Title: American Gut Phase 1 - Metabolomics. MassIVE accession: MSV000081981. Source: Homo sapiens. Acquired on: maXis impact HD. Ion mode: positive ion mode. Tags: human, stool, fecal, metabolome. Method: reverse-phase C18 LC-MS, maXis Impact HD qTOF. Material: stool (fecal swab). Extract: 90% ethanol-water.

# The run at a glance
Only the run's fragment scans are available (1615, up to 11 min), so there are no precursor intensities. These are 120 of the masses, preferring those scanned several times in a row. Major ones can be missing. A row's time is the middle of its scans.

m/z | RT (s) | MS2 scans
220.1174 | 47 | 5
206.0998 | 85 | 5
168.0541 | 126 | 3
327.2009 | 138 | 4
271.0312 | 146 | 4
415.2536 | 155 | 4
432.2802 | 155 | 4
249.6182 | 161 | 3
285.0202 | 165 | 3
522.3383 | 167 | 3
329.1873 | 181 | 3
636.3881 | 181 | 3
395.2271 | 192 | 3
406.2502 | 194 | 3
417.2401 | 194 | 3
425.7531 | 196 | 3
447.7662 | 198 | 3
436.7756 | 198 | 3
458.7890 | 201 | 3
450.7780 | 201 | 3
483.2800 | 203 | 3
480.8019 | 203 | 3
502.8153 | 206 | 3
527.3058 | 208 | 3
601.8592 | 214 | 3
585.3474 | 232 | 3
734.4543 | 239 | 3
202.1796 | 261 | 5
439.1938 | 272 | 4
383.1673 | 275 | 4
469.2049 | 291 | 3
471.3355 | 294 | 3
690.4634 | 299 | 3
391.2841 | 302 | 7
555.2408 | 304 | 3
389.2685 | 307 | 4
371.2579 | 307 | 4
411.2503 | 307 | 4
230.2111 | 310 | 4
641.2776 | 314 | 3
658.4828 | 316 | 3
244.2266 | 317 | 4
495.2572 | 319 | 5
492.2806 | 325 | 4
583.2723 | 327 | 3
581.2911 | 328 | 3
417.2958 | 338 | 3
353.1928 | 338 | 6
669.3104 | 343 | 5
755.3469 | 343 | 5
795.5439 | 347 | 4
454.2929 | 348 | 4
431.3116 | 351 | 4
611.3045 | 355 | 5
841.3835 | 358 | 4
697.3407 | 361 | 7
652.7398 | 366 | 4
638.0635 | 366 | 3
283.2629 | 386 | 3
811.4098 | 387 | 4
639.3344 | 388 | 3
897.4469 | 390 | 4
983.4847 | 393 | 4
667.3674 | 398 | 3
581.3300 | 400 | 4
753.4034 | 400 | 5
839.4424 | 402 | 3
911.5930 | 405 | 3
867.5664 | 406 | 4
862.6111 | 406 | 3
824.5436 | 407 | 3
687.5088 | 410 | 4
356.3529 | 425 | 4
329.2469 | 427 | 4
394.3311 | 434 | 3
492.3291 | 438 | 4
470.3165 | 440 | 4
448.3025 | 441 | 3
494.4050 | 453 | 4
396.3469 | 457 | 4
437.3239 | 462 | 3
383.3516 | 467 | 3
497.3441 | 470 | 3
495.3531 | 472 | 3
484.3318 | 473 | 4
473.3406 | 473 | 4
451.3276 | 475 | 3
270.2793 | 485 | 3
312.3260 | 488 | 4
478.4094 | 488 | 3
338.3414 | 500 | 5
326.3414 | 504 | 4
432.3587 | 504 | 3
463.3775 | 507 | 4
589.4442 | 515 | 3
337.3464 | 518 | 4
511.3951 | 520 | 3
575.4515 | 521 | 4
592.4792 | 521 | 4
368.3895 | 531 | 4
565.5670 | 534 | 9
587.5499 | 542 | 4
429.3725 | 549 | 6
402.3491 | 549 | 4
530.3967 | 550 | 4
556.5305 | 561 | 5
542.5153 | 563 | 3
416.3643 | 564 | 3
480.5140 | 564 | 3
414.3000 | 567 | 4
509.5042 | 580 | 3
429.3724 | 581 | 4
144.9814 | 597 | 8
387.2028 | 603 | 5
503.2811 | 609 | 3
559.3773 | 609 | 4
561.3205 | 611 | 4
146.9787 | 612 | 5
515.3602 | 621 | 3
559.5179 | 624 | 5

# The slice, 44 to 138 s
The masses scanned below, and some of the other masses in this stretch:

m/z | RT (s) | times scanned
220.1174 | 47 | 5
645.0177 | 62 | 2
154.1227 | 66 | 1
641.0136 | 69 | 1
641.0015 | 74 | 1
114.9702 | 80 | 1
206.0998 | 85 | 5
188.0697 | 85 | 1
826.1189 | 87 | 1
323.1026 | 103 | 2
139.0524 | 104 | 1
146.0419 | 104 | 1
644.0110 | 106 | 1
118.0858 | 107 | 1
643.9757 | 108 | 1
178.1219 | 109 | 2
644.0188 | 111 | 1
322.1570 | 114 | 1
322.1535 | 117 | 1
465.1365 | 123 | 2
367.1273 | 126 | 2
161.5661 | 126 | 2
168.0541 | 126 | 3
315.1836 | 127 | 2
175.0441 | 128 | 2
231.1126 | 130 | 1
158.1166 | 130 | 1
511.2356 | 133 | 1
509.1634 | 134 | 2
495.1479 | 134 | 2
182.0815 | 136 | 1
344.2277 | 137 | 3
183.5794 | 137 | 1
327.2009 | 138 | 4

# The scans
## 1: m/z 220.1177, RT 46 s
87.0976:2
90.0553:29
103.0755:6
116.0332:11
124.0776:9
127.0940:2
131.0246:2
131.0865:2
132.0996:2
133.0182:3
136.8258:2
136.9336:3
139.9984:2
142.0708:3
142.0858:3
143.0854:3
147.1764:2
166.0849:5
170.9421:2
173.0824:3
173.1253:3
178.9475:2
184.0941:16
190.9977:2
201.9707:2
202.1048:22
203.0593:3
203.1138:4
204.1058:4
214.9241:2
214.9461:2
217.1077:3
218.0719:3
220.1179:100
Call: Composition C9H18NO5+; not identified further. A better scan would help confirm this.

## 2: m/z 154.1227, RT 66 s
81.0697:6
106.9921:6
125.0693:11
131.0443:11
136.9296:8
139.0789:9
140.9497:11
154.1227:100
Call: Best ion formula, uncertain: C9H16NO+.

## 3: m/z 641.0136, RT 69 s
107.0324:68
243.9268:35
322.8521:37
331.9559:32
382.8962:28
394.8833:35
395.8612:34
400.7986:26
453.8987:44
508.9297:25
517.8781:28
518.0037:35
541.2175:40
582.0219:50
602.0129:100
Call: Reads as inorganic or metal-containing ion. (p = 0.65)

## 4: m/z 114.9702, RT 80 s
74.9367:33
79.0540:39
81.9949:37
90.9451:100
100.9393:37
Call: Reads as inorganic or metal-containing ion. (p = 0.65)

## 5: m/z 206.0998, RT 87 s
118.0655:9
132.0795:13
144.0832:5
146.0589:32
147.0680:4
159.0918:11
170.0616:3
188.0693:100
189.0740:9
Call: Low-mass fragments fit 132.0795 C9H10N+, 118.0655 C8H8N+. No formula scored well. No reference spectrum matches.

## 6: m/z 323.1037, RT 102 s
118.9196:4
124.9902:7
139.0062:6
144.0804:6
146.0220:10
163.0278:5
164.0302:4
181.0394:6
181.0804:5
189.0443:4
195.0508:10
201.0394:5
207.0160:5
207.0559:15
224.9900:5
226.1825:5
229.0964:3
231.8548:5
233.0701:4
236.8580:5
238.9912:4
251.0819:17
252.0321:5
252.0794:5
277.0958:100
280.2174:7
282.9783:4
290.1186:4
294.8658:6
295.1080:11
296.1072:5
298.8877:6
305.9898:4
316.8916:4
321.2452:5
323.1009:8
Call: Best ion formula, uncertain: C18H15N2O4+. A better scan would help confirm this. (p = 0.72).
Assigned peaks:
144.0804 C10H10N+
195.0508 C9H9NO4+•
277.0958 C17H13N2O2+ loss of CH2O2
295.1080 C17H15N2O3+ loss of CO
323.1009 precursor

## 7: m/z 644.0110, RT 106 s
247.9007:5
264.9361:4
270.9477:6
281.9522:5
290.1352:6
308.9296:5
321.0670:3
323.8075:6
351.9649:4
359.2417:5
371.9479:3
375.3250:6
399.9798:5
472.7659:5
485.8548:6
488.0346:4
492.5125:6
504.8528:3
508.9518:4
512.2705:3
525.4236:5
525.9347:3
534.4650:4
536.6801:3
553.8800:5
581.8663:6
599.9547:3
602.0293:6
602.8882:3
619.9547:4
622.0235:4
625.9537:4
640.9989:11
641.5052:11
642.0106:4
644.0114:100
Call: Reads as inorganic or metal-containing ion. (p = 0.65)

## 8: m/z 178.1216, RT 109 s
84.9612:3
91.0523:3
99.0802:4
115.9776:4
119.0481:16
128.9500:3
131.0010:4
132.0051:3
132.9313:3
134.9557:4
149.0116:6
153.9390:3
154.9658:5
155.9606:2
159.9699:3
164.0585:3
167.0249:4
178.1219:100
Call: Composition C11H16NO+; not identified further. A better scan would help confirm this.

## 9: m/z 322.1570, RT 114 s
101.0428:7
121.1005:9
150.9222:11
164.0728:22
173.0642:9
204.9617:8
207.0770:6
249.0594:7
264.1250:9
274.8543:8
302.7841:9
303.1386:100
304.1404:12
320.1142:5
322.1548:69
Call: Best ion formula, uncertain: C19H20N3O2+. A better scan would help confirm this.

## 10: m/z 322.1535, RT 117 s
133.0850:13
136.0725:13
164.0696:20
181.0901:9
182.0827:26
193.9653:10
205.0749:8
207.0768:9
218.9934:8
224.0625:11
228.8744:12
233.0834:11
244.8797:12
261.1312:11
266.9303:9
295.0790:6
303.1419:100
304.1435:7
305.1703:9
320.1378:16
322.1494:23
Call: Best ion formula, uncertain: C19H20N3O2+. A better scan would help confirm this.

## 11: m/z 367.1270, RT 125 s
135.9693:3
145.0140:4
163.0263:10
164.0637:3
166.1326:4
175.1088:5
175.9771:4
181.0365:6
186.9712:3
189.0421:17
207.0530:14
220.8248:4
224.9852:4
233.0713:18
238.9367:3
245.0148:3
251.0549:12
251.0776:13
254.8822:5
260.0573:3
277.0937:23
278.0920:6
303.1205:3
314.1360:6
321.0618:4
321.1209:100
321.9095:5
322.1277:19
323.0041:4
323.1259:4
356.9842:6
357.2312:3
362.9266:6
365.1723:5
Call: Ion C18H18F3N2O3+, likely [M+H]+ of C18H17F3N2O3; structure open. A better scan would help confirm this. (p = 0.80).
Structure candidates for C18H17F3N2O3 [M+H]+, most likely first:
0.25 Ridogrel, O=C(O)CCCCON=C(c1cccnc1)c1cccc(C(F)(F)F)c1
0.75 other
Assigned peaks:
189.0421 C10H7NO3+•
251.0549 C13H8F3NO+•
251.0776 C13H10F3N2+
277.0937 C15H12F3N2+ loss of C3H6O3
321.1209 C17H16F3N2O+ loss of CH2O2
322.1277 C17H17F3N2O+•

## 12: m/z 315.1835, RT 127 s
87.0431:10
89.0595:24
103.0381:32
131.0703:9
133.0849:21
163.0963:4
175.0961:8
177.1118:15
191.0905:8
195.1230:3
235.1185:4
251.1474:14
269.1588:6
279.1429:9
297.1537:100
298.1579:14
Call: Reads as magnesium adduct ion (MgC15H31O3S+). (p = 0.50)

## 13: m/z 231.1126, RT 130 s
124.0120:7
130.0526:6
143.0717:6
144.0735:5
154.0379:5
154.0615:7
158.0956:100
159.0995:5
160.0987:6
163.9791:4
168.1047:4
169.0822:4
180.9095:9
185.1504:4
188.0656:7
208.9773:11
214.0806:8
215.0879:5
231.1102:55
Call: [M+H]+ of C13H14N2O2; best candidate, uncertain: Tetrahydroharman-3-carboxylic acid, CC1NC(C(=O)O)Cc2c1[nH]c1ccccc21. (p = 0.52).
Structure candidates for C13H14N2O2 [M+H]+, most likely first:
0.52 Tetrahydroharman-3-carboxylic acid, CC1NC(C(=O)O)Cc2c1[nH]c1ccccc21
0.11 N-[2-(2-methyl-1H-indol-3-yl)ethyl]-2-oxoacetamide, Cc1[nH]c2ccccc2c1CCNC(=O)C=O
0.37 other
Assigned peaks:
158.0956 C11H12N+ loss of C2H3NO2
231.1102 precursor

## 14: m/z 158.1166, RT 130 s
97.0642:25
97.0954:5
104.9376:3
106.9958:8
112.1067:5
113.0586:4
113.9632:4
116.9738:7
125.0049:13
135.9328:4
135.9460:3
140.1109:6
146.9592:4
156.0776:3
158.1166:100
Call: Composition C8H16NO2+; not identified further. A better scan would help confirm this.

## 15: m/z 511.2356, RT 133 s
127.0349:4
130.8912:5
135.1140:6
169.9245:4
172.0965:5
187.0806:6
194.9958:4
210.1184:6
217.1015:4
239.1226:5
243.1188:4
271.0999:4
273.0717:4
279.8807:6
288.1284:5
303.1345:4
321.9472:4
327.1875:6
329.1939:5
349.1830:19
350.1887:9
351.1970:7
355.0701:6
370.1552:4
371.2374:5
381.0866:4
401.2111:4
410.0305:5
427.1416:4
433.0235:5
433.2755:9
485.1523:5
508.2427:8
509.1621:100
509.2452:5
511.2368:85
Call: Best ion formula, uncertain: C20H40NaO13+. Another ion of the same compound would help confirm this.

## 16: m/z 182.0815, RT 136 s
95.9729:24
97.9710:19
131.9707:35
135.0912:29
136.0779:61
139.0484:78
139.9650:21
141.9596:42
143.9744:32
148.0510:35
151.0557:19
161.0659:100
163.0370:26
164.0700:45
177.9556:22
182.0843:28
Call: Ion C9H12NO3+, likely [M+H]+ of C9H11NO3; structure open. Some main peaks are unassigned, so the spectrum may be mixed.

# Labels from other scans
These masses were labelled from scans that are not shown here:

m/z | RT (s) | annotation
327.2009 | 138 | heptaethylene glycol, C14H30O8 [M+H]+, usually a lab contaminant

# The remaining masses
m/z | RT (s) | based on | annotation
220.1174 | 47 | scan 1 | probably C9H18NO5+
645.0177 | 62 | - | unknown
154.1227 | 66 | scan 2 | tentatively C9H16NO+
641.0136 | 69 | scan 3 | probably an inorganic or metal-containing ion
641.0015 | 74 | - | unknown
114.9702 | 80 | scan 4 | probably an inorganic or metal-containing ion
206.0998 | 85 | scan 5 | unknown
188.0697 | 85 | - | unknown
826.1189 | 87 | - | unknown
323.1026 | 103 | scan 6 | tentatively C18H15N2O4+
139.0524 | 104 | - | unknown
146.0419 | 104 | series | probably an ethoxylated polymer, in a series with steps of C2H4O
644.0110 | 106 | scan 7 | probably an inorganic or metal-containing ion
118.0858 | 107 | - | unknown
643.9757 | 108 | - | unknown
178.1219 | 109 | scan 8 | probably C11H16NO+
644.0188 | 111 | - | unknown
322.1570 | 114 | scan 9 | tentatively C19H20N3O2+
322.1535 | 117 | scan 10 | tentatively C19H20N3O2+
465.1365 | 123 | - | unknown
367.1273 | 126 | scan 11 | probably C18H17F3N2O3 [M+H]+
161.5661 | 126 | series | probably an ethoxylated polymer, in a series with steps of C2H4O
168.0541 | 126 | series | probably an ethoxylated polymer, in a series with steps of C2H4O
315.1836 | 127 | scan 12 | probably a magnesium adduct ion
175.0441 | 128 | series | probably an ethoxylated polymer, in a series with steps of C2H4O
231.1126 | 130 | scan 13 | tentatively Tetrahydroharman-3-carboxylic acid, C13H14N2O2 [M+H]+
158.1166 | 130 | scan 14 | probably C8H16NO2+
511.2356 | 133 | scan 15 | tentatively C20H40NaO13+
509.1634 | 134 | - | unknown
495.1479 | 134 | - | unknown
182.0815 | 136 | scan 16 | probably C9H11NO3 [M+H]+ (the spectrum may be mixed)
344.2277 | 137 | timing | probably [M+NH4]+ of the molecule that gives 327.2009 (heptaethylene glycol), usually a lab contaminant
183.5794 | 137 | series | probably an ethoxylated polymer, in a series with steps of C2H4O

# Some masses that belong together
- At 138 s, 2 masses probably come from one molecule, heptaethylene glycol (C14H30O8), usually a lab contaminant: 327.2009 [M+H]+ and 344.2277 [M+NH4]+.